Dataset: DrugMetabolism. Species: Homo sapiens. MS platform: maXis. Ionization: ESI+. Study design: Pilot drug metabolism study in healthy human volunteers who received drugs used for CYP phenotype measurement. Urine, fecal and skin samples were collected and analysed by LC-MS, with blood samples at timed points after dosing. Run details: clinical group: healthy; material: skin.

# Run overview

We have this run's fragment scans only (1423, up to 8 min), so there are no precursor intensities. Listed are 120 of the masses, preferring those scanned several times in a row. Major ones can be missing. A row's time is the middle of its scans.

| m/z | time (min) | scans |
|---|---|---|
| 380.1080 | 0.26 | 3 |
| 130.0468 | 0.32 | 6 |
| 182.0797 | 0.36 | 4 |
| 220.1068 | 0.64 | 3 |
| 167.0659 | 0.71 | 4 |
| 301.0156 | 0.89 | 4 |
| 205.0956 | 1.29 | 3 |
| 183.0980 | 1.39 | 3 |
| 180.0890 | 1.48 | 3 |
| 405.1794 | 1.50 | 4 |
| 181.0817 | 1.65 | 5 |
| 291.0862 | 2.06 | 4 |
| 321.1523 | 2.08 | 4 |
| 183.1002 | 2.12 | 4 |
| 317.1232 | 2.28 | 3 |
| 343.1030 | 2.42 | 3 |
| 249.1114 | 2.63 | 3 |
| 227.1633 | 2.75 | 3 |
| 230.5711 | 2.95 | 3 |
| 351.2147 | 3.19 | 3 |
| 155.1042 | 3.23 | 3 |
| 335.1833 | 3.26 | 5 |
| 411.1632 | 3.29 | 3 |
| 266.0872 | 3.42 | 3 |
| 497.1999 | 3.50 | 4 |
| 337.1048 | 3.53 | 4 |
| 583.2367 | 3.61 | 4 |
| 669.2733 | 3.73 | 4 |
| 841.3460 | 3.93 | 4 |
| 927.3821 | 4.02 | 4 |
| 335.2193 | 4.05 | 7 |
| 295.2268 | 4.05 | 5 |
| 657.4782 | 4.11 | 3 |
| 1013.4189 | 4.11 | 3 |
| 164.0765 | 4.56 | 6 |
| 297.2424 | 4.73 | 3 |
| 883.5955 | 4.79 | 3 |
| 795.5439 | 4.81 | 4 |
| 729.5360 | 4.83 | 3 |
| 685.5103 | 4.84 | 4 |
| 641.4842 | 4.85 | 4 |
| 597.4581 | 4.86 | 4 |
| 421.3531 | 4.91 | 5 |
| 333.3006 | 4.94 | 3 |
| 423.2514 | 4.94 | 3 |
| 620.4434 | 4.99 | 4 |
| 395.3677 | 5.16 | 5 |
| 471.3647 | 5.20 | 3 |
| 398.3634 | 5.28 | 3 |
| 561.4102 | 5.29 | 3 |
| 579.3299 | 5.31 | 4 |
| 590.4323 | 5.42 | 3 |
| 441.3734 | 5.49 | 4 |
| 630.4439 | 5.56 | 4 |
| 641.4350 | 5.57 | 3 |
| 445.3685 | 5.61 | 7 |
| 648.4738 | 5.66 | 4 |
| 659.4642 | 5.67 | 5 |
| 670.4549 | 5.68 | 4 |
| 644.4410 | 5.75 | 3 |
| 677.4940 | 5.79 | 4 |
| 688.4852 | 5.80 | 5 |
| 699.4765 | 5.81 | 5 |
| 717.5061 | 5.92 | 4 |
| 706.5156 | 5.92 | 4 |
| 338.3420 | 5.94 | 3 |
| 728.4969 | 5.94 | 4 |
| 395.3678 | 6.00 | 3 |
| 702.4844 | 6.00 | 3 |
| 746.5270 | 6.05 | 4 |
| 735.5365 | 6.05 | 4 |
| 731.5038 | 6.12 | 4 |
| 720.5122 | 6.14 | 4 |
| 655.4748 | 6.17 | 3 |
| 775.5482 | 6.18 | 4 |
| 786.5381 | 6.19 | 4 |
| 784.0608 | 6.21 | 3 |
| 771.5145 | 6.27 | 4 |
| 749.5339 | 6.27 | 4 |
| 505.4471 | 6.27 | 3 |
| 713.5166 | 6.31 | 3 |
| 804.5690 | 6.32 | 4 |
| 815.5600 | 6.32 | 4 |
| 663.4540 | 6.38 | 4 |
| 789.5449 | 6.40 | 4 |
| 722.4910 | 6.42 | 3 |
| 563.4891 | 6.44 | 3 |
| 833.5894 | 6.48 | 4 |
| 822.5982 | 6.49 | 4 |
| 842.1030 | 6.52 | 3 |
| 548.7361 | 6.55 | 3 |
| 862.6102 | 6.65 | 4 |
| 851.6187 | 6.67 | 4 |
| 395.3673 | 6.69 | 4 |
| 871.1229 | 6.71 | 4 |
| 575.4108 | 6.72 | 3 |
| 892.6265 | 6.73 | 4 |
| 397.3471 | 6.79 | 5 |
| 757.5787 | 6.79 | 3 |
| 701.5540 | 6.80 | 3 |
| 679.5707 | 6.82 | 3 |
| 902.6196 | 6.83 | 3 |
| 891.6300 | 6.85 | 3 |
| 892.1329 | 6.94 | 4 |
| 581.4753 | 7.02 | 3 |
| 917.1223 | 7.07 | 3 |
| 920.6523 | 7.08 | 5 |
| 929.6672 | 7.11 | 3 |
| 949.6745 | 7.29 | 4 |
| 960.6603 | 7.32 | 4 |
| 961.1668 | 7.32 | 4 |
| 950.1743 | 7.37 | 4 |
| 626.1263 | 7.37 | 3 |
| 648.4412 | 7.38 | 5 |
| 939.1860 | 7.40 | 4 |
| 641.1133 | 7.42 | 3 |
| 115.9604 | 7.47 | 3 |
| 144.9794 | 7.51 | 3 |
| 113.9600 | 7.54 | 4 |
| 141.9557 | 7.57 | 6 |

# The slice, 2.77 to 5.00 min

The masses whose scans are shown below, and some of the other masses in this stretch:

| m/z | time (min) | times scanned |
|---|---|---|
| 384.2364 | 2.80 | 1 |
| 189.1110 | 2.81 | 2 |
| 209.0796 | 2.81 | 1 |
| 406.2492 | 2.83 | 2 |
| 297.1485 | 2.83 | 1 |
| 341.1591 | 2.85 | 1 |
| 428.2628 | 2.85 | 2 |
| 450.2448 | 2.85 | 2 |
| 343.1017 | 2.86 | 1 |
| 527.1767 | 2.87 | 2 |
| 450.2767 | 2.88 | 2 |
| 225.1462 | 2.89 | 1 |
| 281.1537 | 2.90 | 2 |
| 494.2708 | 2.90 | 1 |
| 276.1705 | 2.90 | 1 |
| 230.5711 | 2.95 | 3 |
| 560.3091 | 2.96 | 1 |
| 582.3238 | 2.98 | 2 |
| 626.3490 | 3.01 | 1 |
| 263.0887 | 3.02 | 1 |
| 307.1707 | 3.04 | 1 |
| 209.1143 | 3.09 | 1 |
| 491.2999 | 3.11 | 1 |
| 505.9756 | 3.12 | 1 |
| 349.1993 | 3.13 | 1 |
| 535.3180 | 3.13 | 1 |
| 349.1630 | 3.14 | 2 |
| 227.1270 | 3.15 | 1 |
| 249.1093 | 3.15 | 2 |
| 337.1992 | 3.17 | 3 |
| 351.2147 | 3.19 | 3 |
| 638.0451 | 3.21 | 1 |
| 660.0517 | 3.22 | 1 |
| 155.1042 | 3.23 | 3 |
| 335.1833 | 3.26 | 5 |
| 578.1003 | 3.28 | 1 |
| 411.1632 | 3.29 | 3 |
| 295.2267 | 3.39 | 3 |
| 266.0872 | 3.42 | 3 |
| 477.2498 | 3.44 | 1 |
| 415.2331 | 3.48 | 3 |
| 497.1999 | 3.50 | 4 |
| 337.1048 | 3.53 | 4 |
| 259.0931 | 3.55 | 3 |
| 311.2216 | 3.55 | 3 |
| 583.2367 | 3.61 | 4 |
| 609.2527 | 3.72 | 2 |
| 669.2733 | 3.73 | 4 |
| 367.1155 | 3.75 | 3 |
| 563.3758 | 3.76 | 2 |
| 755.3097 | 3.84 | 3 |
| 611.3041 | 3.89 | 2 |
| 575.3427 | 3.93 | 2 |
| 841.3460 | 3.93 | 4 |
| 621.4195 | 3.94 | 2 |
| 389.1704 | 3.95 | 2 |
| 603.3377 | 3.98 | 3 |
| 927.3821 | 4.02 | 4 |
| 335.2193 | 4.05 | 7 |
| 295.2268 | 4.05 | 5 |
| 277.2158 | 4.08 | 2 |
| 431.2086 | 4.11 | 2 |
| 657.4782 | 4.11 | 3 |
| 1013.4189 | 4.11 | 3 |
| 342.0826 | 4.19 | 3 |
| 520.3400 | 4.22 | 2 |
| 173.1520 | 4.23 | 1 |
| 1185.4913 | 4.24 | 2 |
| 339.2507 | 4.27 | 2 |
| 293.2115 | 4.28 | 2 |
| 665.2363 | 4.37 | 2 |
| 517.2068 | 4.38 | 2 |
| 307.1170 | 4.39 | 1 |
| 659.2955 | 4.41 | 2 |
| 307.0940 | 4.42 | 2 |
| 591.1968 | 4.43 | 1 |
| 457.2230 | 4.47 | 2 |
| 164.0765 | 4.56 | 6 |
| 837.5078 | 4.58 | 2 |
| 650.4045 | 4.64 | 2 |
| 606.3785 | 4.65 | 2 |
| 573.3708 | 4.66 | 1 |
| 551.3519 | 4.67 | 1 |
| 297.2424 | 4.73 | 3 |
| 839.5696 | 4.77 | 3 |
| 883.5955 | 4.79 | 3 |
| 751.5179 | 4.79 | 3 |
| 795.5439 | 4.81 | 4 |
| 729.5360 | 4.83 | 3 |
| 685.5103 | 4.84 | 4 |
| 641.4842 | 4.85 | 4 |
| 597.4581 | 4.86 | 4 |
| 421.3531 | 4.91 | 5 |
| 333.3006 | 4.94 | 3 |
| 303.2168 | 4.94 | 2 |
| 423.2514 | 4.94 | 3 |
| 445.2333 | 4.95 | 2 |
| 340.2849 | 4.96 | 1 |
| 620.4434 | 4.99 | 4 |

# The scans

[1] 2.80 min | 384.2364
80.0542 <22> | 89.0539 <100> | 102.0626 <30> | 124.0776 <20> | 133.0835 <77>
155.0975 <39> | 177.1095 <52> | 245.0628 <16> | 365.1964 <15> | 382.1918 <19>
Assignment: Composition C18H35NNaO6+; not identified further. This ion alone may not settle the call. Some main peaks are unassigned, so the spectrum may be mixed.

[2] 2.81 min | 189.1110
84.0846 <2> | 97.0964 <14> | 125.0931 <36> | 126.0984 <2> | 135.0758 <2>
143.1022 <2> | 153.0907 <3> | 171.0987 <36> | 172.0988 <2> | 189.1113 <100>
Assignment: Composition C9H17O4+; not identified further. A better scan would help confirm this.

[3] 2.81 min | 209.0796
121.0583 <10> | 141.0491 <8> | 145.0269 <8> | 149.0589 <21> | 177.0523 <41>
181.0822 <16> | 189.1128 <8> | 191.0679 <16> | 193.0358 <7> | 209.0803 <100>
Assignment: Composition C11H13O4+; not identified further. (p = 0.98).
Peak formulas, by exact mass:
209.0803 = C11H13O4+ precursor
191.0679 = C11H11O3+ loss of H2O
177.0523 = C10H9O3+ loss of CH4O
149.0589 = C9H9O2+ loss of C2H4O2
145.0269 = C9H5O2+

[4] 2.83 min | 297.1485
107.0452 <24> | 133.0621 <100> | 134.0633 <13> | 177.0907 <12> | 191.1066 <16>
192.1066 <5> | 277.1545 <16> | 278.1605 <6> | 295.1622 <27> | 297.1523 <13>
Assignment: Composition C19H21O3+; not identified further. A better scan would help confirm this. Some main peaks are unassigned, so the spectrum may be mixed.

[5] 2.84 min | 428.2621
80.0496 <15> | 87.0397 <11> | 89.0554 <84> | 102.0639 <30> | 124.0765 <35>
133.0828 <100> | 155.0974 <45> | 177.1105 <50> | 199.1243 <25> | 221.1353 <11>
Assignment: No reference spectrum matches. No formula scored well. Fragments with one fitting formula: 124.0765 C7H10NO+, 80.0496 C5H6N+.

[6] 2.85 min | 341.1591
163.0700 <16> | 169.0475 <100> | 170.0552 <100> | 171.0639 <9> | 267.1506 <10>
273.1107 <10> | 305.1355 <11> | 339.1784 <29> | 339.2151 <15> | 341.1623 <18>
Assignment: Ion C17H25O7+, likely [M+H]+ of C17H24O7; structure open. (p = 0.83).
Peak formulas, by exact mass:
305.1355 = C17H21O5+ loss of 2 H2O
273.1107 = C16H17O4+
171.0639 = C8H11O4+
169.0475 = C8H9O4+

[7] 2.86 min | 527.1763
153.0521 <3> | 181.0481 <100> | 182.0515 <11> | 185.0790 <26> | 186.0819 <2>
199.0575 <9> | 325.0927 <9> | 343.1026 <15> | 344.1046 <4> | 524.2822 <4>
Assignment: [M+H]+ of C24H30O13; a weak lead is COc1cc(C(=O)OCC2OC(Oc3cc(OC)c(OC)c(OC)c3)C(O)C(O)C2O)cc(OC)c1O or something close to it. (p = 0.53). Likely class: Tannins.
Peak formulas, by exact mass:
343.1026 = C15H19O9+
325.0927 = C15H17O8+
199.0575 = C9H11O5+
185.0790 = C9H13O4+
181.0481 = C9H9O4+
Ranked candidates for C24H30O13 [M+H]+:
COc1cc(C(=O)OCC2OC(Oc3cc(OC)c(OC)c(OC)c3)C(O)C(O)C2O)cc(OC)c1O 0.12
COc1cc(OC)c(OC2OC(COC(=O)c3cc(OC)c(O)c(OC)c3)C(O)C(O)C2O)c(OC)c1 (in silico) 0.04
not listed 0.84

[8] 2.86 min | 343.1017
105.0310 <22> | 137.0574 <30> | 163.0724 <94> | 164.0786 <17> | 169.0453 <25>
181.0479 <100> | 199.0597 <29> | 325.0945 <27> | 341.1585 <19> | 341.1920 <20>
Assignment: Best ion formula, uncertain: C15H19O9+. A better scan would help confirm this. Some main peaks are unassigned, so the spectrum may be mixed.

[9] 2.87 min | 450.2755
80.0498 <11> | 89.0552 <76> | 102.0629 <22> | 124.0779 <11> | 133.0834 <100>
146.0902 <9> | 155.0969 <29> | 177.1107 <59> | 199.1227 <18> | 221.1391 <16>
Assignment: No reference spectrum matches. No formula scored well. Fragments with one fitting formula: 146.0902 C5H12N3O2+, 80.0498 C5H6N+.

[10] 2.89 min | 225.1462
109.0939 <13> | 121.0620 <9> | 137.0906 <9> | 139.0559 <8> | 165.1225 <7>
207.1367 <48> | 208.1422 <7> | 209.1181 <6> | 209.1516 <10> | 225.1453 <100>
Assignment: Composition C13H21O3+; not identified further. A better scan would help confirm this.

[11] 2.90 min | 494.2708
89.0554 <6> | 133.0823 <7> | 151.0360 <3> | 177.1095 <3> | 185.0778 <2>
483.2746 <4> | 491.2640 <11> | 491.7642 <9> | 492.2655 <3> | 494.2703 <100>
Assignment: Best ion formula, uncertain: C26H40NO8+. This ion alone may not settle the call.

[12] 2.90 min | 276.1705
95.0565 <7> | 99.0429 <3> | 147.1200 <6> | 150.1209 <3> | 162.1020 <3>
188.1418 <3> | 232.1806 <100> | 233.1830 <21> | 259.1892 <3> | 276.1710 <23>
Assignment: Composition C15H22N3O2+; not identified further. A better scan would help confirm this. (p = 0.93).
Peak formulas, by exact mass:
276.1710 = C15H22N3O2+ precursor
232.1806 = C14H22N3+ loss of CO2
Ranked candidates for C15H21N3O2 [M+H]+:
CCCCCc1cccn1C(Cc1cnc[nH]1)C(=O)O (in silico) 0.10
not listed 0.90

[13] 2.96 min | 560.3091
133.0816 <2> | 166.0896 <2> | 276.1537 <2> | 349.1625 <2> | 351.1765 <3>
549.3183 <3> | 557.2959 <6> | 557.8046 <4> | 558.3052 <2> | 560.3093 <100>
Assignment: Best ion formula, uncertain: C27H46NO11+. A better scan would help confirm this.

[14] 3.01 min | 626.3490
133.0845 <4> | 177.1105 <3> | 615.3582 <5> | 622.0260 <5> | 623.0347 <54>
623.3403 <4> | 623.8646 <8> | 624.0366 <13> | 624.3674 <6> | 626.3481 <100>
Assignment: Best ion formula, uncertain: C32H52NO11+. A better scan would help confirm this.

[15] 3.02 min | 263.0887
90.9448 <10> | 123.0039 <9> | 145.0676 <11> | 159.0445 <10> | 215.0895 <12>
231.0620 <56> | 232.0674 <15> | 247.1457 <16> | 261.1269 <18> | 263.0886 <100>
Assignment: Best ion formula, uncertain: C12H16NaO5+.

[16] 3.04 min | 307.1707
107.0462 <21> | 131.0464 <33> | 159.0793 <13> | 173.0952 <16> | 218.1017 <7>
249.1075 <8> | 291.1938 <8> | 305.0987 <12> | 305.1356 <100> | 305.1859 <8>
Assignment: Composition C21H23O2+; not identified further. A better scan would help confirm this. Some main peaks are unassigned, so the spectrum may be mixed.

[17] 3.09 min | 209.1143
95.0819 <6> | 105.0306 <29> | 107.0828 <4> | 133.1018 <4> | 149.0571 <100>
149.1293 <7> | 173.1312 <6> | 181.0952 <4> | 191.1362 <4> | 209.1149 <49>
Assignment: Best ion formula, uncertain: C10H18NaO3+. (p = 0.68).
Peak formulas, by exact mass:
209.1149 = C10H18NaO3+ precursor
149.0571 = C7H10NaO2+ loss of C3H8O
105.0306 = C5H6NaO+

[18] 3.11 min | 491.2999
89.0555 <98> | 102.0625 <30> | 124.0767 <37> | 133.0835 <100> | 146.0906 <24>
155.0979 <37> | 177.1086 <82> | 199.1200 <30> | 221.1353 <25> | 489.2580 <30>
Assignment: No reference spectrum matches. No formula scored well. Fragments with one fitting formula: 124.0767 C7H10NO+.

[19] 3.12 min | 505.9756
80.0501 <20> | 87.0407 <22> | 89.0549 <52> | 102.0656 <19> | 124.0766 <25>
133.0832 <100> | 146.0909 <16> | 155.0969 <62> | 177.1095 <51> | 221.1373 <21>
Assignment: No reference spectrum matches. No formula scored well. Fragments with one fitting formula: 124.0766 C7H10NO+, 80.0501 C5H6N+.

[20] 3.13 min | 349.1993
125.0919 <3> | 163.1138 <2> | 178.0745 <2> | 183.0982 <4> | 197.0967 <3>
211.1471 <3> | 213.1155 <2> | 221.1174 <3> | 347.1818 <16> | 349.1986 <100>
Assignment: Composition C20H29O5+; not identified further. A better scan would help confirm this.

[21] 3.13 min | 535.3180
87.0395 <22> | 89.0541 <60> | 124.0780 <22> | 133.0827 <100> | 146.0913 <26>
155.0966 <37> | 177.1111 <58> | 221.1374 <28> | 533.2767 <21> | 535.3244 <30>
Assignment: Best ion formula, uncertain: C29H47N2O5S+. This ion alone may not settle the call.

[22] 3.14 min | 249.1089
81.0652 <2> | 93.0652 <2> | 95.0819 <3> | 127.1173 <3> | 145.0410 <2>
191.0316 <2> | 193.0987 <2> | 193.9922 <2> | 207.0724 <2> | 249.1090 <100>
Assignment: Composition C12H18NaO4+; not identified further. This ion alone may not settle the call.

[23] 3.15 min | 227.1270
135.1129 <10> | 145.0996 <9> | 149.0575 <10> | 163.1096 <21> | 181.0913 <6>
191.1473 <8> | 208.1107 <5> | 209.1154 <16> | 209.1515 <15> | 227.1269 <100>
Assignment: Best ion formula, uncertain: C12H19O4+.

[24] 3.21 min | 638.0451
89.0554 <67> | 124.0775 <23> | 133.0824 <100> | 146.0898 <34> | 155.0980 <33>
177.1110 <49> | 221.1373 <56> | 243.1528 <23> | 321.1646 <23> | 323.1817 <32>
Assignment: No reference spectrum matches. No formula scored well.

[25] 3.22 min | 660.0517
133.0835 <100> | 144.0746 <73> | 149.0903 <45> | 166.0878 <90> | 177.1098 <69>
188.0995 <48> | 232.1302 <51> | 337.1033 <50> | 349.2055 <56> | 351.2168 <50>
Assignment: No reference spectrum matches. No formula scored well. Fragments with one fitting formula: 149.0903 C5H13N2O3+, 144.0746 C5H10N3O2+.

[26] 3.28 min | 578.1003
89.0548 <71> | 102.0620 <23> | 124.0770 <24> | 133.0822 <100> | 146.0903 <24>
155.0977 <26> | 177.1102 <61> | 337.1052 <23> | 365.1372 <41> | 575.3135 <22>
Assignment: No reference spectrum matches. No formula scored well. Fragments with one fitting formula: 146.0903 C5H12N3O2+.

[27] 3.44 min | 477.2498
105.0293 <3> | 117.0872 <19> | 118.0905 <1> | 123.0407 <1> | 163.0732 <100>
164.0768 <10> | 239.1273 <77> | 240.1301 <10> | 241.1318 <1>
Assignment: Composition C26H37O8+; not identified further. (p = 0.99). Likely class: Benzene and substituted derivatives.
Peak formulas, by exact mass:
239.1273 = C13H19O4+
163.0732 = C10H11O2+

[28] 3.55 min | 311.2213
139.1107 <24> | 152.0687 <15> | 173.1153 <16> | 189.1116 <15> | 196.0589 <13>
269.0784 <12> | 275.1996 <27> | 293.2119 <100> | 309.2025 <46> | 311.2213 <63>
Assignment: Composition C18H31O4+; not identified further. (p = 0.92).
Peak formulas, by exact mass:
311.2213 = C18H31O4+ precursor
293.2119 = C18H29O3+ loss of H2O
275.1996 = C18H27O2+ loss of 2 H2O
189.1116 = C9H17O4+
173.1153 = C9H17O3+
139.1107 = C9H15O+

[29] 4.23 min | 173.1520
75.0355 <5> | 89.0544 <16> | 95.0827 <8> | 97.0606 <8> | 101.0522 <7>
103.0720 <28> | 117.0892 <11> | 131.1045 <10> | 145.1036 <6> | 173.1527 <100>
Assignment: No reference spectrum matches. No formula scored well. Mass differences fit C3H6 to 131.1045, C4H8 to 117.0892.

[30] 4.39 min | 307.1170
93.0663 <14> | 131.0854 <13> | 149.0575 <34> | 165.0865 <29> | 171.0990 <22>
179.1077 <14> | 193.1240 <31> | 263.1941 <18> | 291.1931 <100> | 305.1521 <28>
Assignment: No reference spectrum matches. No formula scored well. Mass differences fit C6H8O6 to 131.0854. Fragments with one fitting formula: 131.0854 C10H11+.

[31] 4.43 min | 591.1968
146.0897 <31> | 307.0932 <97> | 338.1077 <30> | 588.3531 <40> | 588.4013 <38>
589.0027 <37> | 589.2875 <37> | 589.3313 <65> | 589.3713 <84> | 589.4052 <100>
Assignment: Composition C34H32NaO8+; not identified further. A better scan would help confirm this.

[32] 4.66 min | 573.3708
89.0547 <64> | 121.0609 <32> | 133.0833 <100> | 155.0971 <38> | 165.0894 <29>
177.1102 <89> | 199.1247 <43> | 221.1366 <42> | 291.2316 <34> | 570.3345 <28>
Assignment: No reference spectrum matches. No formula scored well.

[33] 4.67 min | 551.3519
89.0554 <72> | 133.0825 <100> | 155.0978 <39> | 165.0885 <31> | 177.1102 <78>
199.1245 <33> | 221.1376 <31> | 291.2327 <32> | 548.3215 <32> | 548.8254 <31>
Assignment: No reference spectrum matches. No formula scored well.

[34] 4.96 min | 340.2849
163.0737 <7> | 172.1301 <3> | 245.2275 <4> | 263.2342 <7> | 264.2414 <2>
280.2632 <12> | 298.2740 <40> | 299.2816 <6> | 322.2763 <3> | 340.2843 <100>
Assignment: Composition C20H38NO3+; not identified further. (p = 0.93).
Peak formulas, by exact mass:
340.2843 = C20H38NO3+ precursor
298.2740 = C18H36NO2+ loss of C2H2O
280.2632 = C18H34NO+ loss of C2H4O2
263.2342 = C18H31O+ loss of C2H7NO2
245.2275 = C18H29+
163.0737 = C10H11O2+

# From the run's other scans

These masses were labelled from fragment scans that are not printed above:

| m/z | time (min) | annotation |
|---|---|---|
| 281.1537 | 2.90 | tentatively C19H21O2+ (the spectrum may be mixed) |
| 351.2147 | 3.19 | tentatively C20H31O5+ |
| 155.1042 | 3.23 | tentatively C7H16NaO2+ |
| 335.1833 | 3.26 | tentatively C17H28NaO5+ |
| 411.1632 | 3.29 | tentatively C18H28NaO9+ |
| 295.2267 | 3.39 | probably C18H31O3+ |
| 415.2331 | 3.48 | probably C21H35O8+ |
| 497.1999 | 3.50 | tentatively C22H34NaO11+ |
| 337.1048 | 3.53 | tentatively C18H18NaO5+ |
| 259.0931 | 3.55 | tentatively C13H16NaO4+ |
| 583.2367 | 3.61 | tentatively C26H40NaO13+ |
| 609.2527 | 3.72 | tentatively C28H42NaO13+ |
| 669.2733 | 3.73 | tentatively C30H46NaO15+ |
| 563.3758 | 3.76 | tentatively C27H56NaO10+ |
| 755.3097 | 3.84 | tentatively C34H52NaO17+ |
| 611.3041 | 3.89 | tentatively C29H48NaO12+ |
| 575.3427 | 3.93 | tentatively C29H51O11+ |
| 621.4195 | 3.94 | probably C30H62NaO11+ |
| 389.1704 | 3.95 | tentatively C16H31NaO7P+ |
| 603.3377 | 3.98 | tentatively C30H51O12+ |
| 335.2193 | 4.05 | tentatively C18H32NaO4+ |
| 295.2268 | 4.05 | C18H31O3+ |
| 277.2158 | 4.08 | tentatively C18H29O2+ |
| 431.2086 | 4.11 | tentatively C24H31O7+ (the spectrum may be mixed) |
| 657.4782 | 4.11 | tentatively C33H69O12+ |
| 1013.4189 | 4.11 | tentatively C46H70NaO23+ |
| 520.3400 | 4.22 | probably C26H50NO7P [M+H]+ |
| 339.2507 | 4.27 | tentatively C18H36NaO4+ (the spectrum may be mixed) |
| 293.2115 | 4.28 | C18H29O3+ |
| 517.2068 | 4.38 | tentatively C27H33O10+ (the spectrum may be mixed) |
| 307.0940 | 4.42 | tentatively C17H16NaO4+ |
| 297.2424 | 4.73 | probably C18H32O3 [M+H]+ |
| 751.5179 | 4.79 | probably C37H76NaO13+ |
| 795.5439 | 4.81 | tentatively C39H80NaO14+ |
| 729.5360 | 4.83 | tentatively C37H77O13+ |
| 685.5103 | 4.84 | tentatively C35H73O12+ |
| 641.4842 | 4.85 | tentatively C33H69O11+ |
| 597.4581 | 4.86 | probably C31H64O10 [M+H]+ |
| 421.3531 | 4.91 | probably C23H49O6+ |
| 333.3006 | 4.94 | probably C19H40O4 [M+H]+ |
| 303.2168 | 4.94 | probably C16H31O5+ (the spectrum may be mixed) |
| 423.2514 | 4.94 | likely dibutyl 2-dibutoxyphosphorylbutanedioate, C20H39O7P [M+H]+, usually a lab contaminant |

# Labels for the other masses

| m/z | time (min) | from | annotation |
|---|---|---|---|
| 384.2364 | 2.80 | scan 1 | probably C18H35NNaO6+ (the spectrum may be mixed), in a PEG-type series, so probably a contaminant |
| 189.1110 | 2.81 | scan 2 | probably C9H17O4+ |
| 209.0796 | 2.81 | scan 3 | C11H13O4+ |
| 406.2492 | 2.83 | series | likely a PEG-type polymer or detergent, one of a series 44.026 Da apart in neutral mass |
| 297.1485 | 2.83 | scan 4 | probably C19H21O3+ (the spectrum may be mixed) |
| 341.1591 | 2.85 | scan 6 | probably C17H24O7 [M+H]+ |
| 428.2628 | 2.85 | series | likely a PEG-type polymer or detergent, one of a series 44.026 Da apart in neutral mass |
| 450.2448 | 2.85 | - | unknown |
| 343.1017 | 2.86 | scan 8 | tentatively C15H19O9+ (the spectrum may be mixed) |
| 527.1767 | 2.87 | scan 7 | tentatively COc1cc(C(=O)OCC2OC(Oc3cc(OC)c(OC)c(OC)c3)C(O)C(O)C2O)cc(OC)c1O or an isomer, C24H30O13 [M+H]+ |
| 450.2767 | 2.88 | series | likely a PEG-type polymer or detergent, one of a series 44.026 Da apart in neutral mass |
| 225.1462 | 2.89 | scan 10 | probably C13H21O3+ |
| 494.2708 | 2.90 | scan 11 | tentatively C26H40NO8+ |
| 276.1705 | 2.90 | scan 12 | probably C15H22N3O2+ |
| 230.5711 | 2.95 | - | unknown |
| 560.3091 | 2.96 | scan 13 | tentatively C27H46NO11+, in a PEG-type series, so probably a contaminant |
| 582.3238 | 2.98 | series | likely a PEG-type polymer or detergent, one of a series 44.026 Da apart in neutral mass |
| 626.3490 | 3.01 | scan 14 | tentatively C32H52NO11+, in a PEG-type series, so probably a contaminant |
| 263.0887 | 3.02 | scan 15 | tentatively C12H16NaO5+ |
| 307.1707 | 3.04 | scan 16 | probably C21H23O2+ (the spectrum may be mixed) |
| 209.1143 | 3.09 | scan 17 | tentatively C10H18NaO3+ |
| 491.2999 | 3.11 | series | likely a PEG-type polymer or detergent, one of a series 44.026 Da apart in neutral mass |
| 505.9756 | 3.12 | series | likely a PEG-type polymer or detergent, one of a series 44.026 Da apart in neutral mass |
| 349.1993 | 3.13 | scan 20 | probably C20H29O5+ |
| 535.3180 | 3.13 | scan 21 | tentatively C29H47N2O5S+ |
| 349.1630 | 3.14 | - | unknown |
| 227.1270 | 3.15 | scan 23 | tentatively C12H19O4+ |
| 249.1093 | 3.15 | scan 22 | probably C12H18NaO4+ |
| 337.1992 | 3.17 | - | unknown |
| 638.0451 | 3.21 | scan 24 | unknown |
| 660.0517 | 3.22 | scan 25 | unknown |
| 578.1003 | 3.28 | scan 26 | unknown |
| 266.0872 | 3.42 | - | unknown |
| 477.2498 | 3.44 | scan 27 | C26H37O8+ |
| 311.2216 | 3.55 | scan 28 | C18H31O4+ |
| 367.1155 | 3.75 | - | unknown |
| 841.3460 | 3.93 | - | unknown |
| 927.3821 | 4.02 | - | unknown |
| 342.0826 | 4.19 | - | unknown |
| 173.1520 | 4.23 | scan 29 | unknown |
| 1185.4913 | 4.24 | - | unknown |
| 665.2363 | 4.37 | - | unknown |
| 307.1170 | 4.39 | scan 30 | unknown |
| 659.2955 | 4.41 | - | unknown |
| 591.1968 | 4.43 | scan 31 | probably C34H32NaO8+ |
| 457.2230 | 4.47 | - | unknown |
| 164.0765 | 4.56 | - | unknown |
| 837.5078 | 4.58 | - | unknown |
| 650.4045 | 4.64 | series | likely a PEG-type polymer or detergent, one of a series 44.026 Da apart in neutral mass |
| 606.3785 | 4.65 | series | likely a PEG-type polymer or detergent, one of a series 44.026 Da apart in neutral mass |
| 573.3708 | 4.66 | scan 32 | unknown |
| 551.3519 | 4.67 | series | likely a PEG-type polymer or detergent, one of a series 44.026 Da apart in neutral mass |
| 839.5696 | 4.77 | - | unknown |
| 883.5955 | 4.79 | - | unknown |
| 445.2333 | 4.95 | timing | probably [M+Na]+ of the molecule that gives 423.2514 (likely dibutyl 2-dibutoxyphosphorylbutanedioate), usually a lab contaminant |
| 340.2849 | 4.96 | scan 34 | C20H38NO3+ |
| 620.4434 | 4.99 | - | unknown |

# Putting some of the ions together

- At 4.94 min, 2 masses probably come from one molecule, likely dibutyl 2-dibutoxyphosphorylbutanedioate (C20H39O7P), usually a lab contaminant: 423.2514 [M+H]+ and 445.2333 [M+Na]+.